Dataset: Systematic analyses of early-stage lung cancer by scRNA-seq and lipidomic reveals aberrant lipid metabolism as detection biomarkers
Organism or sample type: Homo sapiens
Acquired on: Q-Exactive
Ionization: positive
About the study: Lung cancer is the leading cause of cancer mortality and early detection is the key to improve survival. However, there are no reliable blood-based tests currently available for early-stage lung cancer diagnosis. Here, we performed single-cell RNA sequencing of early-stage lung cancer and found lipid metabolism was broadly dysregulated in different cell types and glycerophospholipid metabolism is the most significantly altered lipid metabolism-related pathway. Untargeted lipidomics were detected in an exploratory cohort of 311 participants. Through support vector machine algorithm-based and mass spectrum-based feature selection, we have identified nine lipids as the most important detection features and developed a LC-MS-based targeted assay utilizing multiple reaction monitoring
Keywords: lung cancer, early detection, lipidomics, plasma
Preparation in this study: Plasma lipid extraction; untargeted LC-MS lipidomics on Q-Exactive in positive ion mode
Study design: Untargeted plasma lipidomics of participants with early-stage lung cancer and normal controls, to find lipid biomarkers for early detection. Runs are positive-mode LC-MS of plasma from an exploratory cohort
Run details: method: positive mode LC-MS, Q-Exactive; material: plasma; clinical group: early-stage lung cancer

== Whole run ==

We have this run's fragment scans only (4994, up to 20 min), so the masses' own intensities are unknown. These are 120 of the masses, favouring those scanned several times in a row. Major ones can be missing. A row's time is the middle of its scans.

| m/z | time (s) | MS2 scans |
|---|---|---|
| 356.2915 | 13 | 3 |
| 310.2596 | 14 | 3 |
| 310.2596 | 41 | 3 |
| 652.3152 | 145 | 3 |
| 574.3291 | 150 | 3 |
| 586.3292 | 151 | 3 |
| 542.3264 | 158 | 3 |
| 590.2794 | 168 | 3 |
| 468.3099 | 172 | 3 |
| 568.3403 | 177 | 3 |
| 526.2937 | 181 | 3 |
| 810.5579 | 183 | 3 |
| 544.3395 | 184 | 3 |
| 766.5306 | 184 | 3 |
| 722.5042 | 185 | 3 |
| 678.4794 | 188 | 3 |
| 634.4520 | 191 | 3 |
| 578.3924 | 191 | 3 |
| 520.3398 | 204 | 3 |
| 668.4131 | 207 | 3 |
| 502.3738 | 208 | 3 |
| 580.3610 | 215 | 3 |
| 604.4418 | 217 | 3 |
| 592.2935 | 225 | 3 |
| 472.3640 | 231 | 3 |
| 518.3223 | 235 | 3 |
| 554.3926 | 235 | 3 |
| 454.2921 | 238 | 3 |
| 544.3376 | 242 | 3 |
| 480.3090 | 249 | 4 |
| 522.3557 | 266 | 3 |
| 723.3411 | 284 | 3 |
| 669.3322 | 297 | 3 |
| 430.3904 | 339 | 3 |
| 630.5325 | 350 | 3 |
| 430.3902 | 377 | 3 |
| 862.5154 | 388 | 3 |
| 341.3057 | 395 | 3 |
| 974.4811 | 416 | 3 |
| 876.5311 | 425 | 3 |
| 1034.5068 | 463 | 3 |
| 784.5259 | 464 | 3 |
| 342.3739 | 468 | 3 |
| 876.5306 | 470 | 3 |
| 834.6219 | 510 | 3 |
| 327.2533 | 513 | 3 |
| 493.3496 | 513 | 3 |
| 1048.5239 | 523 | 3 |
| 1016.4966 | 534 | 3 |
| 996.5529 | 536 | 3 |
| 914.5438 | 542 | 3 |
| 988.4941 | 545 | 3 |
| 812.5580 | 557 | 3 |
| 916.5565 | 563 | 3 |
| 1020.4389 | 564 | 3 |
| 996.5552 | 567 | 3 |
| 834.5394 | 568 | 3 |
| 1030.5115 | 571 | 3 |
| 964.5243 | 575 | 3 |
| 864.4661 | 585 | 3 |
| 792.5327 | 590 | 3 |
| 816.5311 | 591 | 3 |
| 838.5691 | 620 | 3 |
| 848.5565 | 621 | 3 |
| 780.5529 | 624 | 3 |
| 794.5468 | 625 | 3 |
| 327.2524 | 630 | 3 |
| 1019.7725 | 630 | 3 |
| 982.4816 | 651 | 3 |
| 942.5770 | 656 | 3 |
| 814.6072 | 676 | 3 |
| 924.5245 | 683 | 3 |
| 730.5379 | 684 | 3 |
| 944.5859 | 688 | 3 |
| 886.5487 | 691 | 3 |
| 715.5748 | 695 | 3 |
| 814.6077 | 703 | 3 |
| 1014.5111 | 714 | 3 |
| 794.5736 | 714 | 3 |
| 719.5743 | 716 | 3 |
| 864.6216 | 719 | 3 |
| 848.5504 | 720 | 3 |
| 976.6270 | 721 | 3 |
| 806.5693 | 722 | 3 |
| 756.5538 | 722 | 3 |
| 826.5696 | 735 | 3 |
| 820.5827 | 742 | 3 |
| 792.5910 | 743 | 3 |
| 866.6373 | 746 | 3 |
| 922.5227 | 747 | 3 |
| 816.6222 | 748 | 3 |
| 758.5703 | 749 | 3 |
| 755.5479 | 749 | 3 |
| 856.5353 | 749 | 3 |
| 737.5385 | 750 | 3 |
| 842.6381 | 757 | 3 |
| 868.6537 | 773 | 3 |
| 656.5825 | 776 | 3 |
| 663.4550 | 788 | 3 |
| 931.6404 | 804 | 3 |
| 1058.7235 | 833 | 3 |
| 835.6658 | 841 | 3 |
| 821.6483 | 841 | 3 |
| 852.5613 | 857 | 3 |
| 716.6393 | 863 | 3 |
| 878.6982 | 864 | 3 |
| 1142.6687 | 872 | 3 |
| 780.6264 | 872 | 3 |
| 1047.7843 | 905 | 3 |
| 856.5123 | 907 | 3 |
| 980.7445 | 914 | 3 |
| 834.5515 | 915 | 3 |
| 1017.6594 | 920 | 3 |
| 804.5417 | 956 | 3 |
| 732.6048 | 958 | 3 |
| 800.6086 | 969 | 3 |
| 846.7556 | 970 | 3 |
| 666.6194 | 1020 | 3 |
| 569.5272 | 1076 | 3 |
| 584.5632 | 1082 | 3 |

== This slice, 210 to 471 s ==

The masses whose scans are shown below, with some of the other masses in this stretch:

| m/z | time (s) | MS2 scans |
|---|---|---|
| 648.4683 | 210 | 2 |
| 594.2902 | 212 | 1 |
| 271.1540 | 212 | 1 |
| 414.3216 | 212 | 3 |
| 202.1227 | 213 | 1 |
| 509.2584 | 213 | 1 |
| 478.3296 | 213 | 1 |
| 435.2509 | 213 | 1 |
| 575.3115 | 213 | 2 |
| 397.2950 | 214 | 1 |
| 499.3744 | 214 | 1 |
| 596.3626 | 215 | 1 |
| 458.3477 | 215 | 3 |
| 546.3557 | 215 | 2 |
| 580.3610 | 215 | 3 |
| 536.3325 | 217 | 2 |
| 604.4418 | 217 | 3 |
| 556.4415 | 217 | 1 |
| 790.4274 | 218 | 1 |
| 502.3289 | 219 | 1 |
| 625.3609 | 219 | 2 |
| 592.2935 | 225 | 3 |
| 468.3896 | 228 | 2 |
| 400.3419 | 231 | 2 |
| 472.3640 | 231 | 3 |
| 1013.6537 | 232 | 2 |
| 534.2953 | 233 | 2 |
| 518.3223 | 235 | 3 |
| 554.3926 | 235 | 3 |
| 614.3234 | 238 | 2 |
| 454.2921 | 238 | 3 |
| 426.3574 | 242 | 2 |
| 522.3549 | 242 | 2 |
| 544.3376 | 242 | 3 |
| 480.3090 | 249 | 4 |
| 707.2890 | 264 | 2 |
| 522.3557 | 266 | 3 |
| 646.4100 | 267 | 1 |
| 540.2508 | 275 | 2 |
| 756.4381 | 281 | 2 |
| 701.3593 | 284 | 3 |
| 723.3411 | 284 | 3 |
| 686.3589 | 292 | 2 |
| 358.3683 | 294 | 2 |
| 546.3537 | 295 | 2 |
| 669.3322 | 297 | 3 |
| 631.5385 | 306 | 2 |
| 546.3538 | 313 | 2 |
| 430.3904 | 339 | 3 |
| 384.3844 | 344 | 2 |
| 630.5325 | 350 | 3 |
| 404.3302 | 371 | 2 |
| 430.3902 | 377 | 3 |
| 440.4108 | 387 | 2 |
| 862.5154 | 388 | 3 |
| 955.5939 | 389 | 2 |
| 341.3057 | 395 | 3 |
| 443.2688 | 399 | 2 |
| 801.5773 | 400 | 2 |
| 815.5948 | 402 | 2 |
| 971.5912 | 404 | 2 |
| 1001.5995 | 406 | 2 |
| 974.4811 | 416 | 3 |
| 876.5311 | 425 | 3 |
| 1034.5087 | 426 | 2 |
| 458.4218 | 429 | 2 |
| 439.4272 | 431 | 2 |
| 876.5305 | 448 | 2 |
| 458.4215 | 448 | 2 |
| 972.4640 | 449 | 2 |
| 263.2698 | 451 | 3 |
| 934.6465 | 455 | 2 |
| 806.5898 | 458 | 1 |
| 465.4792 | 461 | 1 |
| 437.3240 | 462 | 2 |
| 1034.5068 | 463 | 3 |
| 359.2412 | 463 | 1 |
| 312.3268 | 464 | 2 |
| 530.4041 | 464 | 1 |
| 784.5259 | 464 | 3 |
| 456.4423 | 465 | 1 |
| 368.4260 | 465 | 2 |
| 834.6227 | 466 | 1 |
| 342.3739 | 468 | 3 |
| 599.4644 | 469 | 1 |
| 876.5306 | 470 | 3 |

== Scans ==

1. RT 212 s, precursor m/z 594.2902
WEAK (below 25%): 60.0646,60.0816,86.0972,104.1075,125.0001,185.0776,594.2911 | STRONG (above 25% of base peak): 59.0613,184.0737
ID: By mass alone: 104.1075 C5H14NO+, 86.0972 C5H12N+, 60.0816 C3H10N+, 59.0613 C2H7N2+. Often a marker: 104.1075 (choline); isomers are possible.

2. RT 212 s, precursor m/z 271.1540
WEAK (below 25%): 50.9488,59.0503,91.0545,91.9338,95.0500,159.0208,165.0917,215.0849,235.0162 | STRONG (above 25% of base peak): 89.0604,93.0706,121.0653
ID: Likely 2-[2-[2-(2-phenoxyethoxy)ethoxy]ethoxy]ethanol, OCCOCCOCCOCCOc1ccccc1 (C14H22O5, [M+H]+). (p = 0.74).
Chance of each structure for C14H22O5 [M+H]+:
2-[2-[2-(2-phenoxyethoxy)ethoxy]ethoxy]ethanol, OCCOCCOCCOCCOc1ccccc1: 0.74
something else: 0.26
Peak assignments:
59.0503 = C3H7O+
89.0604 = C4H9O2+ (piece *CCOCCO)
91.0545 = C7H7+
93.0706 = C7H9+
95.0500 = C6H7O+ (piece *Oc1ccccc1)
121.0653 = C8H9O+ (piece *CCOc1ccccc1)
165.0917 = C10H13O2+ (piece *CCOCCOc1ccccc1)

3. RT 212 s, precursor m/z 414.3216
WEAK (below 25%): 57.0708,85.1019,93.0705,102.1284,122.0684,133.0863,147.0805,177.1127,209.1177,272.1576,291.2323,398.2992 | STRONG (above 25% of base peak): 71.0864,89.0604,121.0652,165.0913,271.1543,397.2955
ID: Likely formula C23H40O5 ([M+NH4]+, ion C23H44NO5+). (p = 0.97).
Peak assignments:
57.0708 = C4H9+
71.0864 = C5H11+
85.1019 = C6H13+
93.0705 = C7H9+
121.0652 = C8H9O+
147.0805 = C10H11O+
165.0913 = C10H13O2+
209.1177 = C12H17O3+
271.1543 = C14H23O5+
397.2955 = C23H41O5+ (NH3 lost)

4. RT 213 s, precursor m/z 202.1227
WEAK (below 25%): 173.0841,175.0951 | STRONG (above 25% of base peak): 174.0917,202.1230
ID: [M+H]+ of C13H15NO; best candidate, uncertain: 6-ethoxy-2,4-dimethylquinoline, CCOc1ccc2nc(C)cc(C)c2c1. (p = 0.67).
Chance of each structure for C13H15NO [M+H]+:
6-ethoxy-2,4-dimethylquinoline, CCOc1ccc2nc(C)cc(C)c2c1: 0.67
something else: 0.33
Peak assignments:
174.0917 = C11H12NO+ (C2H4 lost)
202.1230 = C13H16NO+ precursor

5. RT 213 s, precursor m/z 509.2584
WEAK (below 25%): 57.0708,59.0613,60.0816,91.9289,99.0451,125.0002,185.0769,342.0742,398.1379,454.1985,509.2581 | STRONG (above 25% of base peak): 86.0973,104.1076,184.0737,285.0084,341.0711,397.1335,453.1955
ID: Neutral losses: C4H8 to 453.1955. By mass alone: 104.1076 C5H14NO+, 86.0973 C5H12N+, 60.0816 C3H10N+, 59.0613 C2H7N2+, 57.0708 C4H9+. Often a marker: 104.1076 (choline); isomers are possible.

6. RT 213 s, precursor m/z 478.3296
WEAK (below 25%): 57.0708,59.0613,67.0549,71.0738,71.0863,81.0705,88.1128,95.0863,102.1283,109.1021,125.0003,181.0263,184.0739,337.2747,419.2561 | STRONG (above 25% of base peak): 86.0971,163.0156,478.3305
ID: Likely the lipid LPC 16:0 (C24H50NO7P, [M+H-H2O]+). (p = 0.79).
Peak assignments:
57.0708 = C4H9+
67.0549 = C5H7+
71.0863 = C5H11+
81.0705 = C6H9+
86.0971 = C5H12N+
88.1128 = C5H14N+
95.0863 = C7H11+
102.1283 = C6H16N+
109.1021 = C8H13+
125.0003 = C2H6O4P+
163.0156 = C5H8O4P+
181.0263 = C5H10O5P+
337.2747 = C21H37O3+
419.2561 = C21H40O6P+ (C3H9N lost)
478.3305 = C24H49NO6P+ precursor

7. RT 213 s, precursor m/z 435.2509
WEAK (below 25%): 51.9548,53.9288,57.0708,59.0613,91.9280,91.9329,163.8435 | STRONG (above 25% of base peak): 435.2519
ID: Elutes with scan 3, and together they fit one molecule, C23H40O5, as [M+NH4]+ there and [M+K]+ here. The ion is then C23H40KO5+.

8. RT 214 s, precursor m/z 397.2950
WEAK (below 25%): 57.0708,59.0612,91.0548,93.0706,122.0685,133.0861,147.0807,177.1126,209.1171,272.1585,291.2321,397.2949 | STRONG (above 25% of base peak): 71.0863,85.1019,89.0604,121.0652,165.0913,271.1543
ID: Comes out with scan 3, and together they fit one molecule, C23H40O5, as [M+NH4]+ there and [M+H]+ here. That would make the ion C23H41O5+.
Chance of each structure for C23H40O5 [M+H]+:
CCCCCCC(C)(C)c1ccc(OCCOCCOCCOCCO)cc1: 0.08
nonoxynol 4, CCCCCCCCCc1ccc(OCCOCCOCCOCCO)cc1: 0.07
something else: 0.85
Peak assignments:
57.0708 = C4H9+
71.0863 = C5H11+
85.1019 = C6H13+
91.0548 = C7H7+
93.0706 = C7H9+
121.0652 = C8H9O+
147.0807 = C10H11O+
165.0913 = C10H13O2+
209.1171 = C12H17O3+
271.1543 = C14H23O5+
291.2321 = C19H31O2+
397.2949 = C23H41O5+ precursor

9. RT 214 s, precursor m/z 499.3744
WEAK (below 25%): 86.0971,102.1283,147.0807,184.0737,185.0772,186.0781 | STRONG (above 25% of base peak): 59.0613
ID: Ion formula probably C27H51N2O6+. This ion alone may not settle the call. (p = 0.74).
Peak assignments:
59.0613 = C2H7N2+
102.1283 = C6H16N+
147.0807 = C10H11O+
186.0781 = C8H12NO4+

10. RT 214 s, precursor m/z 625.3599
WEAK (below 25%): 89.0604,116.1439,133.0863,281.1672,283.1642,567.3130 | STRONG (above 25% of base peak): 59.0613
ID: Ion formula probably C28H58NaO11S+. The call may need more than this one scan. Some main peaks are unassigned, so the spectrum may be mixed.

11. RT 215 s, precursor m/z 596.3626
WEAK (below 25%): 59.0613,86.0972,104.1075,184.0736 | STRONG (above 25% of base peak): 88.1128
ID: By mass alone: 104.1075 C5H14NO+, 88.1128 C5H14N+, 59.0613 C2H7N2+.

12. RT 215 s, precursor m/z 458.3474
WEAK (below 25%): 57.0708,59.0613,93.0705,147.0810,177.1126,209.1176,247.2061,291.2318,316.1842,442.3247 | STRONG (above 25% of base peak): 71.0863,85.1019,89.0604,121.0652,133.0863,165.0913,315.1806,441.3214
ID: Likely formula C25H44O6 ([M+NH4]+, ion C25H48NO6+). (p = 0.97).
Chance of each structure for C25H44O6 [M+NH4]+:
CCCCCCC(C)(C)c1ccc(OCCOCCOCCOCCOCCO)cc1: 0.28
CCCCCCCCCc1ccc(OCCOCCOCCOCCOCCO)cc1: 0.14
something else: 0.58
Peak assignments:
57.0708 = C4H9+
71.0863 = C5H11+
85.1019 = C6H13+
93.0705 = C7H9+
121.0652 = C8H9O+
147.0810 = C10H11O+
165.0913 = C10H13O2+
209.1176 = C12H17O3+
247.2061 = C17H27O+
315.1806 = C16H27O6+
441.3214 = C25H45O6+ (NH3 lost)

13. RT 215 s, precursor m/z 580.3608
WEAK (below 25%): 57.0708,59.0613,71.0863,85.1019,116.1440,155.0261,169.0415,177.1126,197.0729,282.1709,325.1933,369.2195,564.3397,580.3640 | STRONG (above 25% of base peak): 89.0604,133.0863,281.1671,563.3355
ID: Ion formula probably C29H55ClNO8+. (p = 0.64).
Chance of each structure for C29H51ClO8 [M+NH4]+:
CCCCCCCCCc1ccc(OCCOCCOCCOCCOCCOCCOCCO)c(Cl)c1 (in silico): 0.18
something else: 0.82
Peak assignments:
57.0708 = C4H9+
71.0863 = C5H11+
85.1019 = C6H13+
155.0261 = C8H8ClO+
169.0415 = C9H10ClO+
197.0729 = C11H14ClO+
281.1671 = C17H26ClO+
563.3355 = C29H52ClO8+ (NH3 lost)
580.3640 = C29H55ClNO8+ precursor

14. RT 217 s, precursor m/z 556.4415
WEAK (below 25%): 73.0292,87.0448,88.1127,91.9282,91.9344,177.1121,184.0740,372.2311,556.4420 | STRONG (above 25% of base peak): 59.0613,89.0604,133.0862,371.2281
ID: Tentatively Octaethylene glycol monododecyl ether, CCCCCCCCCCCCOCCOCCOCCOCCOCCOCCOCCOCCO or a related isomer (C28H58O9, [M+NH4]+). (p = 0.65).
Peak assignments:
87.0448 = C4H7O2+
89.0604 = C4H9O2+
133.0862 = C6H13O3+
177.1121 = C8H17O4+
371.2281 = C16H35O9+
556.4420 = C28H62NO9+ precursor

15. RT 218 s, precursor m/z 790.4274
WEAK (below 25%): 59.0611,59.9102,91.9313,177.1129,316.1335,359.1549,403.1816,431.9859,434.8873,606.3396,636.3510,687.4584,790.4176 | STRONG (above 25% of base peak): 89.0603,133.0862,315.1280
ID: By mass alone: 89.0603 C4H9O2+, 59.0611 C2H7N2+. Often a marker: 89.0603 (polyethylene glycol unit); isomers are possible.

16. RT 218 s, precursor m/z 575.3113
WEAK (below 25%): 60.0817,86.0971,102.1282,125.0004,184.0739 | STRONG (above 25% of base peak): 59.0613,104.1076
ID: The ion is C30H49NaO7P+. This ion alone may not settle the call. Some main peaks are unassigned, so the spectrum may be mixed.

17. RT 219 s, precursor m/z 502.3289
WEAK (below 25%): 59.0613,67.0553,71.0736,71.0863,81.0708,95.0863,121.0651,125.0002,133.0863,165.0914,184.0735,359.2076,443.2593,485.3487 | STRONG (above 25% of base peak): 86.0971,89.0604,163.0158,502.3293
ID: Ion formula probably C26H49NO6P+. (p = 0.72).
Peak assignments:
67.0553 = C5H7+
71.0863 = C5H11+
81.0708 = C6H9+
86.0971 = C5H12N+
95.0863 = C7H11+
121.0651 = C8H9O+
125.0002 = C2H6O4P+
163.0158 = C5H8O4P+
165.0914 = C10H13O2+
443.2593 = C23H40O6P+ (C3H9N lost)
502.3293 = C26H49NO6P+ precursor

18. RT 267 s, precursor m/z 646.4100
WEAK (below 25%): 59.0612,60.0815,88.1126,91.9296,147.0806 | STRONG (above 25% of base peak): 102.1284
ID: By mass alone: 102.1284 C6H16N+, 59.0612 C2H7N2+.

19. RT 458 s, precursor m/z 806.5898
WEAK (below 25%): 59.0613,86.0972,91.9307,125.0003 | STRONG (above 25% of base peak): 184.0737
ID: A weak lead: PC 35:1;O2, C43H84NO10P, [M+H]+. (p = 0.56).
Peak assignments:
86.0972 = C5H12N+
125.0003 = C2H6O4P+

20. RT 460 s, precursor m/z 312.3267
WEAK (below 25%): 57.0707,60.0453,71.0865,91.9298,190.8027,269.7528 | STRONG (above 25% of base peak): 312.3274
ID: Tentatively N-octadecylacetamide, CCCCCCCCCCCCCCCCCCNC(C)=O or a related isomer (C20H41NO, [M+H]+). (p = 0.51).
Chance of each structure for C20H41NO [M+H]+:
N-octadecylacetamide, CCCCCCCCCCCCCCCCCCNC(C)=O: 0.39
something else: 0.61
Peak assignments:
57.0707 = C4H9+
60.0453 = C2H6NO+
71.0865 = C5H11+
312.3274 = C20H42NO+ precursor

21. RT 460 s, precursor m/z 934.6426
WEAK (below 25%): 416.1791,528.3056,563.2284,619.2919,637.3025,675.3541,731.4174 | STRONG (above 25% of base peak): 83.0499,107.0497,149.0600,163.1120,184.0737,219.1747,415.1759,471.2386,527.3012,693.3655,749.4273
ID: Likely CC(C)(C)c1cc(CCC(=O)OCC(CO)(COC(=O)CCc2cc(C(C)(C)C)c(O)c(C(C)(C)C)c2)COC(=O)CCc2cc(C(C)(C)C)c(O)c(C(C)(C)C)c2)cc(C(C)(C)C)c1O (C56H84O10, [M+NH4]+). (p = 0.75).
Chance of each structure for C56H84O10 [M+NH4]+:
CC(C)(C)c1cc(CCC(=O)OCC(CO)(COC(=O)CCc2cc(C(C)(C)C)c(O)c(C(C)(C)C)c2)COC(=O)CCc2cc(C(C)(C)C)c(O)c(C(C)(C)C)c2)cc(C(C)(C)C)c1O: 0.75
something else: 0.25
Peak assignments:
83.0499 = C5H7O+
107.0497 = C7H7O+ hydroxybenzyl
149.0600 = C9H9O2+
163.1120 = C11H15O+
219.1747 = C15H23O+ (piece *Cc1cc(C(C)(C)C)c(O)c(C(C)(C)C)c1)
415.1759 = C23H27O7+
471.2386 = C27H35O7+
527.3012 = C31H43O7+
637.3025 = C36H45O10+
693.3655 = C40H53O10+
749.4273 = C44H61O10+

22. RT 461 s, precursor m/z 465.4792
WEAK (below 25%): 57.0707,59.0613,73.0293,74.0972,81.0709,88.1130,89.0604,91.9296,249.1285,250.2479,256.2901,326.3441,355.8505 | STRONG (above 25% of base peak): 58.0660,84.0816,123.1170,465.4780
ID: Ion formula probably C30H61N2O+. (p = 0.57).
Peak assignments:
57.0707 = C4H9+
58.0660 = C3H8N+
59.0613 = C2H7N2+
74.0972 = C4H12N+
81.0709 = C6H9+
84.0816 = C5H10N+
88.1130 = C5H14N+
123.1170 = C9H15+
326.3441 = C21H44NO+
465.4780 = C30H61N2O+ precursor

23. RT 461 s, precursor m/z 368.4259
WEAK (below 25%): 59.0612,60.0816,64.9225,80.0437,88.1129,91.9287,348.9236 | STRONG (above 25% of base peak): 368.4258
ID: Likely formula C25H54N ([M]+, ion C25H54N+).

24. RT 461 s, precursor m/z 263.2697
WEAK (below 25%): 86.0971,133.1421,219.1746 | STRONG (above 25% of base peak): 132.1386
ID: Ion formula probably C14H35N2O2+. (p = 0.78).
Peak assignments:
86.0971 = C5H12N+
132.1386 = C7H18NO+

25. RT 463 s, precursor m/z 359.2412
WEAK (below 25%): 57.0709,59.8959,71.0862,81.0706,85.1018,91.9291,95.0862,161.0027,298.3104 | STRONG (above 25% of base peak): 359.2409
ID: Likely formula C17H36O6 ([M+Na]+, ion C17H36NaO6+). (p = 0.88). Likely class: Organooxygen compounds. This ion alone may not settle the call.
Peak assignments:
57.0709 = C4H9+
71.0862 = C5H11+
81.0706 = C6H9+
85.1018 = C6H13+
95.0862 = C7H11+
359.2409 = C17H36NaO6+ precursor

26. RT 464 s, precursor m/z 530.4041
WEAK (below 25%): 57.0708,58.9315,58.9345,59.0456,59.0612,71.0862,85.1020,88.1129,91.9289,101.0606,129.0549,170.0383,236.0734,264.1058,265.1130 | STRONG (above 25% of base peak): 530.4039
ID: By mass alone: 88.1129 C5H14N+, 85.1020 C6H13+, 71.0862 C5H11+, 59.0612 C2H7N2+, 57.0708 C4H9+.

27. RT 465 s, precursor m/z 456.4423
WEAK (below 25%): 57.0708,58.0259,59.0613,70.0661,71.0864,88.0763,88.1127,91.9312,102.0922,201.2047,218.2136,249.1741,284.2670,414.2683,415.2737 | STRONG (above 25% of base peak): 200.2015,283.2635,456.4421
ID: Ion formula probably C28H58NO3+. (p = 0.89).
Peak assignments:
57.0708 = C4H9+
71.0864 = C5H11+
200.2015 = C12H26NO+
218.2136 = C12H28NO2+
283.2635 = C18H35O2+
456.4421 = C28H58NO3+ precursor

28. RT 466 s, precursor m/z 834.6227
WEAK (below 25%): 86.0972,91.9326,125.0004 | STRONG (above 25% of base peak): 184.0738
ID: A weak lead: PC 37:1;O2, C45H88NO10P, [M+H]+. (p = 0.50).
Peak assignments:
86.0972 = C5H12N+
125.0004 = C2H6O4P+

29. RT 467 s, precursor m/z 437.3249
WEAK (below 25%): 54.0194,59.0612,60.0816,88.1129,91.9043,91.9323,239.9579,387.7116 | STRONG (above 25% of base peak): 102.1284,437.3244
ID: By mass alone: 102.1284 C6H16N+, 88.1129 C5H14N+.

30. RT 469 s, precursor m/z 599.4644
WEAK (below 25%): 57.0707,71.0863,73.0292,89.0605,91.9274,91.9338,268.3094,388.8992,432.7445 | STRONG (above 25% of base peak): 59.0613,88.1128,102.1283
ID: Ion formula probably C36H64NaO5+. This ion alone may not settle the call. Some main peaks are unassigned, so the spectrum may be mixed.

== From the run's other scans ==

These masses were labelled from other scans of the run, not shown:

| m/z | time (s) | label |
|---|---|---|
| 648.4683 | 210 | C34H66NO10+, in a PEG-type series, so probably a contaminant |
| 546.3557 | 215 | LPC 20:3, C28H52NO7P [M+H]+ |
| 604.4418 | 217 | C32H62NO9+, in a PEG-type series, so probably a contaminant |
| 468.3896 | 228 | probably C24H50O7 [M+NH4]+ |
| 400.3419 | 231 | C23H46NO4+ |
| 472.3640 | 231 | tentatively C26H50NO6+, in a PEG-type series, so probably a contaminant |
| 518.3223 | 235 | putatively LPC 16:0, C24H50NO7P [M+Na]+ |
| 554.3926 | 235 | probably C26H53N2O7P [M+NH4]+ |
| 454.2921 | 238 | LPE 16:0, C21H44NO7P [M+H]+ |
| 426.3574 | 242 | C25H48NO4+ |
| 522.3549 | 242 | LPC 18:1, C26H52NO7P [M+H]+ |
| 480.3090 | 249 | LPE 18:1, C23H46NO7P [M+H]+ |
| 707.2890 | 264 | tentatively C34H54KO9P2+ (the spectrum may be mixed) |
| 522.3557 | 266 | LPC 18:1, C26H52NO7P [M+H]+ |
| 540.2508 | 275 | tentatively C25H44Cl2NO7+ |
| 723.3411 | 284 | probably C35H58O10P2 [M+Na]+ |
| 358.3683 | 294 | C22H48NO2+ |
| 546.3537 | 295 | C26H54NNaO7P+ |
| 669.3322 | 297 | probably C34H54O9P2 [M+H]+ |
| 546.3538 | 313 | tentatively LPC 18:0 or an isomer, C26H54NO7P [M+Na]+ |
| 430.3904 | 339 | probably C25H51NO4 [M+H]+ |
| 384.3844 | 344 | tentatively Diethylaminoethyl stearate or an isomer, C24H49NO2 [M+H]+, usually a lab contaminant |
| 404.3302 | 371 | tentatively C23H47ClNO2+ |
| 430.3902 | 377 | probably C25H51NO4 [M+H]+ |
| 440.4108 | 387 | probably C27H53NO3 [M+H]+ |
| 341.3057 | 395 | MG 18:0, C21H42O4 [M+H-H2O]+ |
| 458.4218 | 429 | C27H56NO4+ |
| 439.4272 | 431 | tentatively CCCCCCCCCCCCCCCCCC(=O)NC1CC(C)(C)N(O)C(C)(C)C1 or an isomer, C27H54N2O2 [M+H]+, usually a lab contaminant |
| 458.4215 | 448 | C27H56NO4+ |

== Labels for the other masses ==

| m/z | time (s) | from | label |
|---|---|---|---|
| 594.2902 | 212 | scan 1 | unknown |
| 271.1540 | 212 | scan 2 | likely 2-[2-[2-(2-phenoxyethoxy)ethoxy]ethoxy]ethanol, C14H22O5 [M+H]+, usually a lab contaminant |
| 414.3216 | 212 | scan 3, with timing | probably [M+NH4]+ of the molecule that gives 397.2950 (C23H40O5) |
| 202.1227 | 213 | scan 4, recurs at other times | tentatively 6-ethoxy-2,4-dimethylquinoline, C13H15NO [M+H]+ (perhaps background, or a peak's tail) |
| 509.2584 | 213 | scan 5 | unknown |
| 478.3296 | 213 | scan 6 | likely LPC 16:0, C24H50NO7P [M+H-H2O]+ |
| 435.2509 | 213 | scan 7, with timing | probably [M+K]+ of the molecule that gives 397.2950 (C23H40O5) |
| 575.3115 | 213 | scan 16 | probably C30H49NaO7P+ (the spectrum may be mixed) |
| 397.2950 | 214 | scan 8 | probably C23H40O5 [M+H]+ |
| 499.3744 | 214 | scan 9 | tentatively C27H51N2O6+ |
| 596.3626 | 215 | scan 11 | unknown |
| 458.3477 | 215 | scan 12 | probably C25H44O6 [M+NH4]+, in a PEG-type series, so probably a contaminant |
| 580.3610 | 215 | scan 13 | tentatively C29H55ClNO8+, in a PEG-type series, so probably a contaminant |
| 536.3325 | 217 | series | probably an ethoxylated polymer, one of a series with steps of C2H4O |
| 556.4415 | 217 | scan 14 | tentatively Octaethylene glycol monododecyl ether or an isomer, C28H58O9 [M+NH4]+, usually a lab contaminant |
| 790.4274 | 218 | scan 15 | unknown |
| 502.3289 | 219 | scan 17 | tentatively C26H49NO6P+ |
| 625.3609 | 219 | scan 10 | tentatively C28H58NaO11S+ (the spectrum may be mixed) |
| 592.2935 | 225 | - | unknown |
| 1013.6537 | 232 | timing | probably [2M+Na]+ of the molecule that gives 518.3223 (putatively LPC 16:0) |
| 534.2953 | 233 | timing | probably [M+K]+ of the molecule that gives 518.3223 (putatively LPC 16:0) |
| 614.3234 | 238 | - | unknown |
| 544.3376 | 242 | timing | probably [M+Na]+ of the molecule that gives 522.3549 (LPC 18:1) |
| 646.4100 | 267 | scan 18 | unknown |
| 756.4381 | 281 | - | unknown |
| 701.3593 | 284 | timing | probably [M+H]+ of the molecule that gives 723.3411 (C35H58O10P2) |
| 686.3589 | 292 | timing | probably [M+NH4]+ of the molecule that gives 669.3322 (C34H54O9P2) |
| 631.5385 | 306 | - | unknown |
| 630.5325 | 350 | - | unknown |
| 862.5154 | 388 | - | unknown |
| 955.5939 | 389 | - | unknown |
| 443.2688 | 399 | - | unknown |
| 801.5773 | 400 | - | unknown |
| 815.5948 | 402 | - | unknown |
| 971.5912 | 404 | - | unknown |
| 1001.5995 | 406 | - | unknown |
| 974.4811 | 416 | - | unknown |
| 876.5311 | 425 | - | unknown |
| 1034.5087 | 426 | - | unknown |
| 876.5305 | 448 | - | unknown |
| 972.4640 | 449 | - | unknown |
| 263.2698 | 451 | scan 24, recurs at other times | tentatively C14H35N2O2+ (perhaps background, or a peak's tail) |
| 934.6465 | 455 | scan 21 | likely CC(C)(C)c1cc(CCC(=O)OCC(CO)(COC(=O)CCc2cc(C(C)(C)C)c(O)c(C(C)(C)C)c2)COC(=O)CCc2cc(C(C)(C)C)c(O)c(C(C)(C)C)c2)cc(C(C)(C)C)c1O, C56H84O10 [M+NH4]+, usually a lab contaminant |
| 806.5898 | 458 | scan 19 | tentatively PC 35:1;O2, C43H84NO10P [M+H]+ |
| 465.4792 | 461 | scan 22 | tentatively C30H61N2O+ |
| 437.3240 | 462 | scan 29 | unknown |
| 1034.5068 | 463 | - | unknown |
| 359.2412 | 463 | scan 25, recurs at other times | probably C17H36O6 [M+Na]+ (perhaps background, or a peak's tail) |
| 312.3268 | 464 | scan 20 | tentatively N-octadecylacetamide or an isomer, C20H41NO [M+H]+ |
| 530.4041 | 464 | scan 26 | unknown |
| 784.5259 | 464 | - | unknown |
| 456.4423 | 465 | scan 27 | tentatively C28H58NO3+ |
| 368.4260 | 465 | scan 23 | probably C25H54N [M]+ |
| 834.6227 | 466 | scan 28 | tentatively PC 37:1;O2, C45H88NO10P [M+H]+ |
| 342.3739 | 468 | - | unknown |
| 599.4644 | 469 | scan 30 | tentatively C36H64NaO5+ (the spectrum may be mixed) |
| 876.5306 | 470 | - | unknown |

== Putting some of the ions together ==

- At 214 s, 3 masses probably come from one molecule, C23H40O5: 397.2950 [M+H]+, 414.3216 [M+NH4]+ and 435.2509 [M+K]+.
- At 235 s, 3 masses probably come from one molecule, putatively LPC 16:0 (C24H50NO7P): 518.3223 [M+Na]+, 534.2953 [M+K]+ and 1013.6537 [2M+Na]+.
- At 242 s, 2 masses probably come from one molecule, LPC 18:1 (C26H52NO7P): 522.3549 [M+H]+ and 544.3376 [M+Na]+.
- At 284 s, 2 masses probably come from one molecule, C35H58O10P2: 723.3411 [M+Na]+ and 701.3593 [M+H]+.
- At 297 s, 2 masses probably come from one molecule, C34H54O9P2: 669.3322 [M+H]+ and 686.3589 [M+NH4]+.